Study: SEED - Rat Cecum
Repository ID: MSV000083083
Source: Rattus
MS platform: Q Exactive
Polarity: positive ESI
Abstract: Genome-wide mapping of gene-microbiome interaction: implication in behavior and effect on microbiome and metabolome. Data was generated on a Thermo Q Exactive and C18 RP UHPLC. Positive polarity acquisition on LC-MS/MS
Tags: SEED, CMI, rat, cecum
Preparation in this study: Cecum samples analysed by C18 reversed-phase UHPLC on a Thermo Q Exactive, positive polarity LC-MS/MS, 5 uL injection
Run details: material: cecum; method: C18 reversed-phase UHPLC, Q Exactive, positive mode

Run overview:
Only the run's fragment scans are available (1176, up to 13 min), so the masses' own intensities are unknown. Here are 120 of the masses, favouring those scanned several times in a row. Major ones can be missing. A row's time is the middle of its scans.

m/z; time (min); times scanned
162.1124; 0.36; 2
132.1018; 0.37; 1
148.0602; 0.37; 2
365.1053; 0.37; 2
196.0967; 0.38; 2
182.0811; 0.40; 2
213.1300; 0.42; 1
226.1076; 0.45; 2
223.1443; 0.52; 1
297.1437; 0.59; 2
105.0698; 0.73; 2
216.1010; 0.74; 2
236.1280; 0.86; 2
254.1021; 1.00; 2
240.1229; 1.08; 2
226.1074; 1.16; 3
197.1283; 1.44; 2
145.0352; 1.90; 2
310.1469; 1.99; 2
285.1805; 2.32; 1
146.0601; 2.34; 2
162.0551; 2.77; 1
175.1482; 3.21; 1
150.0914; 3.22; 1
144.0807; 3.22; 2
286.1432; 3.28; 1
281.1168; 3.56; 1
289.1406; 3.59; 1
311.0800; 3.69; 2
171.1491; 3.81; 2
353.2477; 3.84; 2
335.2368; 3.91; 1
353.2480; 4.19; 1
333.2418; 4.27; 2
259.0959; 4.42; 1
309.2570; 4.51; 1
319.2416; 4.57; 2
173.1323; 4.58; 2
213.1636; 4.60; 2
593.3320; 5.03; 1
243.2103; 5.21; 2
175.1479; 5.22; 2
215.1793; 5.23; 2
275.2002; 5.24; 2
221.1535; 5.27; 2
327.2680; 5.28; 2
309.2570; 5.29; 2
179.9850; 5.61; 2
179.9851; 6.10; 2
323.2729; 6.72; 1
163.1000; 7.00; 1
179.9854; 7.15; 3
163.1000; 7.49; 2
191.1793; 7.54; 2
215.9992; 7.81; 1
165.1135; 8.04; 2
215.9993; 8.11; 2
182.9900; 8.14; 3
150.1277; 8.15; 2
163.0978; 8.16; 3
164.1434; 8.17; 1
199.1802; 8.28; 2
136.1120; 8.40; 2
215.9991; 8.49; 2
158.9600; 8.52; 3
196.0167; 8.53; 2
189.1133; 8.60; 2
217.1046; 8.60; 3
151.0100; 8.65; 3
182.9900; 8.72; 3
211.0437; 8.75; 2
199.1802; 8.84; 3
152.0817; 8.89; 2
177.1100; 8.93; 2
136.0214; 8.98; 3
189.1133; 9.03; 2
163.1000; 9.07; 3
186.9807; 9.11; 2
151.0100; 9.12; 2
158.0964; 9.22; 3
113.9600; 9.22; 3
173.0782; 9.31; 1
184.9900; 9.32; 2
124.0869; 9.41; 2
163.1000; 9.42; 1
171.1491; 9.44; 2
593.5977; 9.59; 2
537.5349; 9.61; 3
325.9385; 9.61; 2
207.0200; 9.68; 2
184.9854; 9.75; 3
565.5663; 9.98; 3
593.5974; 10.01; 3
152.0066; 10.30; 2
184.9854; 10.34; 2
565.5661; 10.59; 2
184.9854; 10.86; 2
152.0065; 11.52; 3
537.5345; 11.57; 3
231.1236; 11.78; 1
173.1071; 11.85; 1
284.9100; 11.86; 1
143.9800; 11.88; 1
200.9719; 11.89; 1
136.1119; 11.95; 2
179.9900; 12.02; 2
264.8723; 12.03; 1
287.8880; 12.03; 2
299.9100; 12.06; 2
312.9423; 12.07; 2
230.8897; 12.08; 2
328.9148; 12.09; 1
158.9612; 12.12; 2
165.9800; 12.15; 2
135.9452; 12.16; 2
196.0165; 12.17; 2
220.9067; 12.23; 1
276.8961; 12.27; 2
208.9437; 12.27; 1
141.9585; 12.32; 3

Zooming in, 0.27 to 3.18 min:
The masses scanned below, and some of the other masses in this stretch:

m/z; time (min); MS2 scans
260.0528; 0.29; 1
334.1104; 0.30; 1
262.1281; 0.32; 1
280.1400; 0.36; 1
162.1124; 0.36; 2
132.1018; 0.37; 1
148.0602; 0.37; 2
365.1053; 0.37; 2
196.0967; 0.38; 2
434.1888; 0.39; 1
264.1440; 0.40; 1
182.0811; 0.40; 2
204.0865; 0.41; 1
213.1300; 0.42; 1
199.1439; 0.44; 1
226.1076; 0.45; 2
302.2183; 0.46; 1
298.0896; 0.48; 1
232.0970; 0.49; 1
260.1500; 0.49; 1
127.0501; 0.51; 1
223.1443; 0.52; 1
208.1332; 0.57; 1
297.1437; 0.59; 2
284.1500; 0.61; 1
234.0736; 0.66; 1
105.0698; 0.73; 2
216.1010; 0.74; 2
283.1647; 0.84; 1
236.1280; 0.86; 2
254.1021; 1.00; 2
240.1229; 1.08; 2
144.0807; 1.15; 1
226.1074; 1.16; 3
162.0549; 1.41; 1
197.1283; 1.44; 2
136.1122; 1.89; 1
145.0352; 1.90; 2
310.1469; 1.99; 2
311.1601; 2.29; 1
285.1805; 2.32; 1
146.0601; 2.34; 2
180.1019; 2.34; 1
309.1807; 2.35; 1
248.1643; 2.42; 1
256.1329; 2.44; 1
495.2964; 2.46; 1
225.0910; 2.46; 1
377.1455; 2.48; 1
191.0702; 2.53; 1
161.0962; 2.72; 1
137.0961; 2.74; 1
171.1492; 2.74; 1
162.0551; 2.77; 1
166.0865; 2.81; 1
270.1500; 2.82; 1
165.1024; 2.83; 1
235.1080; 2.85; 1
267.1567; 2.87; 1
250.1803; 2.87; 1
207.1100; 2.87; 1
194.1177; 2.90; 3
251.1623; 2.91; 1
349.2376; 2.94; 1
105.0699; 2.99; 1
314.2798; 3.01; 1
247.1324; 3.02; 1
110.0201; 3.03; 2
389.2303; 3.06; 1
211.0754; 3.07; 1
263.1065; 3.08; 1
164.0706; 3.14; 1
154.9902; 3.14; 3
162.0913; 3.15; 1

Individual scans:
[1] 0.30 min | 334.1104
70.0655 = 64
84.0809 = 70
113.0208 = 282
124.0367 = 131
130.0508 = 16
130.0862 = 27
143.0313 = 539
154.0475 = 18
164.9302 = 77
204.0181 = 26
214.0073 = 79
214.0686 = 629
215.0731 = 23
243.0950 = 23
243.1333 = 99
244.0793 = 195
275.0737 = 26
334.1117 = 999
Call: Assigned product ions: 244.0793 C8H15NNaO6+, 214.0686 C7H13NNaO5+, 143.0313 C4H8NaO4+, 113.0208 C3H6NaO3+. C11H21NNaO9+; most likely C11H21NO9 as [M+Na]+. No structure assigned. Confidence 0.91. Class: Organooxygen compounds.

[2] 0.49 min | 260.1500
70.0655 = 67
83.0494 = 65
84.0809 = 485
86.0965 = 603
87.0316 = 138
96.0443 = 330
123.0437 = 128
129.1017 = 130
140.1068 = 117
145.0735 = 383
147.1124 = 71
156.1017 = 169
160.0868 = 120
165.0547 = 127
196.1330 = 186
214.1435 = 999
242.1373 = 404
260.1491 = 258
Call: Ion formula C12H22NO5+; adduct and structure open. Confidence 0.98. Class: Carboxylic acids and derivatives.

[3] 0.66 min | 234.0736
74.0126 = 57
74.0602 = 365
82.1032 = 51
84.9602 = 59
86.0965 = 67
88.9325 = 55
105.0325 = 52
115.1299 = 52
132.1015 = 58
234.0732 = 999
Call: Ion formula C10H13NNaO4+; adduct and structure open. Another ion of the same compound would help confirm this. Confidence 0.94.

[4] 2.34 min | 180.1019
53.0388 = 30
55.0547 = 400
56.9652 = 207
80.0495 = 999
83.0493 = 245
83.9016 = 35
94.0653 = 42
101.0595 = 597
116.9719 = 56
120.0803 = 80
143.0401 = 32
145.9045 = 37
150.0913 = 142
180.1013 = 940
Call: Ion formula C10H14NO2+; adduct and structure open. Confidence 1.00.
Possible structures for C10H14NO2 [M]+ (probability):
  carboxybutylpyridinium, O=C(O)CCCC[n+]1ccccc1 0.29
  none of these 0.71

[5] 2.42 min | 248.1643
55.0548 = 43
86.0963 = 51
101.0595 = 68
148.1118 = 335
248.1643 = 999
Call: Fragment formulas: 148.1118 C10H14N+, 101.0595 C5H9O2+, 86.0963 C5H12N+, 55.0548 C4H7+. Ion formula C15H22NO2+; adduct and structure open. Confidence 0.99.

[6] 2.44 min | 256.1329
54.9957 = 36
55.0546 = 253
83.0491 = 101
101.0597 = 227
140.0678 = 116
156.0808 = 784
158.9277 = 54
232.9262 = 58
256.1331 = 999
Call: Assigned product ions: 156.0808 C11H10N+, 101.0597 C5H9O2+, 55.0546 C4H7+. C16H18NO2+; most likely C16H18NO2 as [M]+. No structure assigned. Confidence 0.95. Class: Pyridines and derivatives.
Possible structures for C16H18NO2 [M]+ (probability):
  O=C(O)CCCC[n+]1ccc(-c2ccccc2)cc1 (in silico) 0.18
  O=C(O)CCCC[n+]1cccc(-c2ccccc2)c1 (in silico) 0.03
  none of these 0.79

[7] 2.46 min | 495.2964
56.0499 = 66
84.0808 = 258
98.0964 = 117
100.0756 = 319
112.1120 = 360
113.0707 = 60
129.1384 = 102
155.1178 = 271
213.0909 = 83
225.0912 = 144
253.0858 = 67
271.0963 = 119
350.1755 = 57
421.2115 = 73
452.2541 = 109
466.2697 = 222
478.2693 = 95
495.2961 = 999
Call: Assigned ions: 155.1178 C8H15N2O+, 112.1120 C7H14N+, 100.0756 C5H10NO+, 84.0808 C5H10N+. C28H39N4O4+; most likely C28H38N4O4 as [M+H]+. No structure assigned. Confidence 0.96. Class: Macrolactams.
Possible structures for C28H38N4O4 [M+H]+ (probability):
  O=C1CC2NCCCNCCCCN(CCCN1)C(=O)CCc1ccc(O)c(c1)Oc1ccc2cc1 (in silico) 0.17
  O=C1CC2NCCCNCCCCN(CCCN1)C(=O)C(Cc1ccc(O)cc1)c1cc2ccc1O (in silico) 0.03
  none of these 0.80

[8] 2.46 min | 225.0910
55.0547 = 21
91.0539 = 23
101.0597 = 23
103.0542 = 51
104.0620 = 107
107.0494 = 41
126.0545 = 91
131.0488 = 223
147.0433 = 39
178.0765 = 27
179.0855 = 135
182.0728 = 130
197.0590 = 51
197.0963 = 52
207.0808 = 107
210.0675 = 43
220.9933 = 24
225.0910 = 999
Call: Assigned product ions: 179.0855 C14H11+, 131.0488 C9H7O+. Ion formula C15H13O2+; adduct and structure open. Confidence 1.00.

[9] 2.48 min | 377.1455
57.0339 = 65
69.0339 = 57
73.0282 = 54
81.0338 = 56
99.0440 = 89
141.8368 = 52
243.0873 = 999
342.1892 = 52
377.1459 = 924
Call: Assigned ions: 243.0873 C12H11N4O2+, 99.0440 C5H7O2+, 81.0338 C5H5O+, 73.0282 C3H5O2+, 69.0339 C4H5O+, 57.0339 C3H5O+. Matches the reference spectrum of Riboflavin. Formula C17H20N4O6, ion [M+H]+, structure Cc1cc2nc3c(=O)[nH]c(=O)nc-3n(CC(O)C(O)C(O)CO)c2cc1C. Class: Organoheterocyclic compounds / Pteridines and derivatives.

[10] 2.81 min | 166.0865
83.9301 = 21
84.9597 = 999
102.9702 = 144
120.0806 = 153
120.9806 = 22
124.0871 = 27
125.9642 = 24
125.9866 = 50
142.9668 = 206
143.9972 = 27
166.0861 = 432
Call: Neutral losses: CH2O2 to 120.0806. Ion formula C9H12NO2+; adduct and structure open. Some main peaks are unassigned, so the spectrum may be mixed.

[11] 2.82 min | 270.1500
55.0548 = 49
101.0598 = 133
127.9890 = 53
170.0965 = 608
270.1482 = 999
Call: C17H20NO2+; most likely C17H20NO2 as [M]+. No structure assigned. Confidence 0.79.
Possible structures for C17H20NO2 [M]+ (probability):
  O=C(O)CCCC[n+]1ccc(Cc2ccccc2)cc1 (in silico) 0.09
  O=C(O)CCCC[n+]1cccc(Cc2ccccc2)c1 (in silico) 0.08
  none of these 0.83

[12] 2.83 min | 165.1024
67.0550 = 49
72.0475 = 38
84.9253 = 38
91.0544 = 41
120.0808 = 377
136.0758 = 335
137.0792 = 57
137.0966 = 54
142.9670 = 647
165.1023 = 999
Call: Neutral losses: CH3NO to 120.0808. Fragment formulas: 136.0758 C8H10NO+, 120.0808 C8H10N+. Ion formula probably C9H13N2O+. Confidence 0.87.
Possible structures for C9H12N2O [M+H]+ (probability):
  NC(=O)C(N)Cc1ccccc1 0.21
  Kynuramine, NCCC(=O)c1ccccc1N 0.05
  none of these 0.74

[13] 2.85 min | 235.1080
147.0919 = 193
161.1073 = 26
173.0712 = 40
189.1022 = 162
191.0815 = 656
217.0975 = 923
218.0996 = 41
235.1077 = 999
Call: Neutral losses: H2O to 217.0975, CH2O2 to 189.1022. Assigned product ions: 217.0975 C12H13N2O2+, 191.0815 C10H11N2O2+, 147.0919 C9H11N2+. Tentatively 4-(2-hydroxyethyl)-6,7-dimethyl-1H-quinoxaline-2,3-dione, Cc1cc2[nH]c(=O)c(=O)n(CCO)c2cc1C (C12H14N2O3, [M+H]+). Confidence 0.56.
Possible structures for C12H14N2O3 [M+H]+ (probability):
  4-(2-hydroxyethyl)-6,7-dimethyl-1H-quinoxaline-2,3-dione, Cc1cc2[nH]c(=O)c(=O)n(CCO)c2cc1C 0.56
  none of these 0.44

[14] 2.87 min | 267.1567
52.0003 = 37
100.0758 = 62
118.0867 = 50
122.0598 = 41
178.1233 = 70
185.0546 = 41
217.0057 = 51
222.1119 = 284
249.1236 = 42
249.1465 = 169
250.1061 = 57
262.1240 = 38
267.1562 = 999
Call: Neutral losses: H2O to 249.1465. By mass alone: 118.0867 C5H12NO2+, 100.0758 C5H10NO+. No formula scored well. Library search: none.

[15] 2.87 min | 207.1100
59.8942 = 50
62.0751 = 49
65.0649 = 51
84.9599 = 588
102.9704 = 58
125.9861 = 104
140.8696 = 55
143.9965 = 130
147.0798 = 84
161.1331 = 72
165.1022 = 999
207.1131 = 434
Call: C11H15N2O2+; most likely C11H14N2O2 as [M+H]+. No structure assigned. Confidence 0.84.

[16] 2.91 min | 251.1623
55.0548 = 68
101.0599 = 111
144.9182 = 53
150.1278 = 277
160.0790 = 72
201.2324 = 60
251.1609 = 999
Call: By mass alone: 101.0599 C5H9O2+, 55.0548 C4H7+. No formula scored well. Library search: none.

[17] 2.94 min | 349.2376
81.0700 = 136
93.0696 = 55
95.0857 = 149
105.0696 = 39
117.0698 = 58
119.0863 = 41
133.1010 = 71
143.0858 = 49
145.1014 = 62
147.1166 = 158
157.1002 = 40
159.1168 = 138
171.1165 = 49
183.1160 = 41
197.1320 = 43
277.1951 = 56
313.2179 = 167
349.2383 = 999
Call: Assigned product ions: 159.1168 C12H15+, 147.1166 C11H15+, 145.1014 C11H13+, 133.1010 C10H13+, 95.0857 C7H11+, 81.0700 C6H9+. Ion formula C21H33O4+; adduct and structure open. Confidence 1.00.

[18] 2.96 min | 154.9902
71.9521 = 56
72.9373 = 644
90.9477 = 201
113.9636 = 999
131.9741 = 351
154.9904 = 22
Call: Likely inorganic or metal-containing ion. Confidence 0.80.

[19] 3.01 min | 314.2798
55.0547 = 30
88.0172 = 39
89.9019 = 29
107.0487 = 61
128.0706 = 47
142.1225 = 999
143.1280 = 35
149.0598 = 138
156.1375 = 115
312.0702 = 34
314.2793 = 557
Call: By mass alone: 142.1225 C8H16NO+, 107.0487 C7H7O+. Ranked ion formulas (unconfirmed): C17H36N3O2+, score 0.67. The first would be C17H35N3O2 as [M+H]+. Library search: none.

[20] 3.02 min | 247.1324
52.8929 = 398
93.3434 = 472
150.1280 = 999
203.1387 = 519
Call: Ion formula probably C15H19O3+. Another ion of the same compound would help confirm this. Some main peaks are unassigned, so the spectrum may be mixed.

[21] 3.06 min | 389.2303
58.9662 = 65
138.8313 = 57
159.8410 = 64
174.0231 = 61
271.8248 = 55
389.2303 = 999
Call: Ion formula probably C21H34NaO5+. A better scan would help confirm this.

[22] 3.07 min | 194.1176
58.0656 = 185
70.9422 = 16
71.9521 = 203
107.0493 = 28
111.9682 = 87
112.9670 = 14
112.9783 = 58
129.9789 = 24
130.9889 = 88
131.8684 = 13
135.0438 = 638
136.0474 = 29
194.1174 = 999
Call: Neutral losses: C3H9N to 135.0438. C11H16NO2+; most likely C11H16NO2 as [M]+. No structure assigned. Confidence 0.81.
Possible structures for C11H16NO2 [M]+ (probability):
  (4-carboxyphenyl)methyl-trimethylazanium, C[N+](C)(C)Cc1ccc(C(=O)O)cc1 0.48
  (3-carboxyphenyl)methyl-trimethylazanium, C[N+](C)(C)Cc1cccc(C(=O)O)c1 0.03
  none of these 0.49

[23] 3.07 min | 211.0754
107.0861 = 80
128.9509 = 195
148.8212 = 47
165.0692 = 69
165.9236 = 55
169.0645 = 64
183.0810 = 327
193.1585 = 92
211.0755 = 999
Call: Neutral losses: CO to 183.0810, C2H2O to 169.0645, CH2O2 to 165.0692. Fragments: 183.0810 C13H11O+, 169.0645 C12H9O+, 165.0692 C13H9+. Ion formula C14H11O2+; adduct and structure open.

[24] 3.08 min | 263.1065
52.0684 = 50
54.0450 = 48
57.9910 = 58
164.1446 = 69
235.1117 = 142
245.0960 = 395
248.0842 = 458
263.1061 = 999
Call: Neutral losses: H2O to 245.0960, CO to 235.1117. Ion formula C18H15O2+; adduct and structure open.

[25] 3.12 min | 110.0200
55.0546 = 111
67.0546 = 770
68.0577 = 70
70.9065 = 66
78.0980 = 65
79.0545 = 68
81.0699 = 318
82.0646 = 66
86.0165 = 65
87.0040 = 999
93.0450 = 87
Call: Likely inorganic or metal-containing ion. A better scan would help confirm this. Confidence 0.90.

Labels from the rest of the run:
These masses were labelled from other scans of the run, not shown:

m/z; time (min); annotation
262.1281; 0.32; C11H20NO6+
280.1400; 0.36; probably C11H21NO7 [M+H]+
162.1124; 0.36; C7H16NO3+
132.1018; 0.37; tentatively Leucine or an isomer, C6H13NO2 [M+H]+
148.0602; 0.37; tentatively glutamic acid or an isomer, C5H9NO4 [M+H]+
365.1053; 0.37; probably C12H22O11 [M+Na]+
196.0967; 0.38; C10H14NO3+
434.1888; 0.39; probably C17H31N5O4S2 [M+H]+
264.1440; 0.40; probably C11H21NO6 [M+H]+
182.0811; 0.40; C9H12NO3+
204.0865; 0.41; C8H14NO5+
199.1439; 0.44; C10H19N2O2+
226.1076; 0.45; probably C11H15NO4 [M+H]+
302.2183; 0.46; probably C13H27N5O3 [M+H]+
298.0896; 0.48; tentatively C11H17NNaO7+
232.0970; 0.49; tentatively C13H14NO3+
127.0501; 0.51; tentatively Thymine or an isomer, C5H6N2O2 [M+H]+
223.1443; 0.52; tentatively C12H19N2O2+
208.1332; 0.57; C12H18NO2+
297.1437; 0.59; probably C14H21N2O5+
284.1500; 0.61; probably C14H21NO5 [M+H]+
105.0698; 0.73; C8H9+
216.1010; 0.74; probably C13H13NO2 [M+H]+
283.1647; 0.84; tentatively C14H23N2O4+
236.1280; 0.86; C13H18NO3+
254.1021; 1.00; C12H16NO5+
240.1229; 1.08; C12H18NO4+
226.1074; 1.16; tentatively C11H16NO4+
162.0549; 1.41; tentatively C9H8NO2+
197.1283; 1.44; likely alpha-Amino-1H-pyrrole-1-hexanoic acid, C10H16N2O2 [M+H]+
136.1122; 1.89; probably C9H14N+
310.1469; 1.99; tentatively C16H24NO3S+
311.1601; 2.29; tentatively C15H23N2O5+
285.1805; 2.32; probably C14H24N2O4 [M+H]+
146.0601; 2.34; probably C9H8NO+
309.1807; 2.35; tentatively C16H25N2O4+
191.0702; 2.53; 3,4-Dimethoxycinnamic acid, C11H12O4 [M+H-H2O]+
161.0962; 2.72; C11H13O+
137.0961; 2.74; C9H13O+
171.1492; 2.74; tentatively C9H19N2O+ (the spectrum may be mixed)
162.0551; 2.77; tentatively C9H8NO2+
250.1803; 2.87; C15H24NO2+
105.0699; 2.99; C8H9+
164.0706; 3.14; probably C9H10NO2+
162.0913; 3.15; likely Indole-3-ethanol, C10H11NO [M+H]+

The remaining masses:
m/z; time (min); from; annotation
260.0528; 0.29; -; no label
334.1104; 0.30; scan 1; probably C11H21NO9 [M+Na]+
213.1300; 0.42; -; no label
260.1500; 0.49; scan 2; C12H22NO5+
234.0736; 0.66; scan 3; probably C10H13NNaO4+
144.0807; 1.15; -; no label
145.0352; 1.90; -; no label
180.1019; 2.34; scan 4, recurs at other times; C10H14NO2+ (perhaps background, or a peak's tail)
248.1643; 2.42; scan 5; C15H22NO2+
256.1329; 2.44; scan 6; probably C16H18NO2 [M]+
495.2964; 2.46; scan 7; probably C28H38N4O4 [M+H]+
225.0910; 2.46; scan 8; C15H13O2+
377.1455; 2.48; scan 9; putatively Riboflavin, C17H20N4O6 [M+H]+
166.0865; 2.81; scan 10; probably C9H12NO2+ (the spectrum may be mixed)
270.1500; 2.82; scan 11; probably C17H20NO2 [M]+
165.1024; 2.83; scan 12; tentatively C9H13N2O+
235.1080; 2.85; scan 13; tentatively 4-(2-hydroxyethyl)-6,7-dimethyl-1H-quinoxaline-2,3-dione, C12H14N2O3 [M+H]+
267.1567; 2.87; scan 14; no label
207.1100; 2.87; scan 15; probably C11H14N2O2 [M+H]+
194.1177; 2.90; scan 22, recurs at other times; probably C11H16NO2 [M]+ (perhaps background, or a peak's tail)
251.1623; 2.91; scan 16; no label
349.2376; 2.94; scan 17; C21H33O4+
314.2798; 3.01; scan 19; no label
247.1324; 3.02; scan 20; tentatively C15H19O3+ (the spectrum may be mixed)
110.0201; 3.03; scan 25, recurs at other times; probably an inorganic or metal-containing ion (perhaps background, or a peak's tail)
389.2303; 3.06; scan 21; tentatively C21H34NaO5+
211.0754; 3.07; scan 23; probably C14H11O2+
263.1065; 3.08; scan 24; probably C18H15O2+
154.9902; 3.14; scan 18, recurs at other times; probably an inorganic or metal-containing ion (perhaps background, or a peak's tail)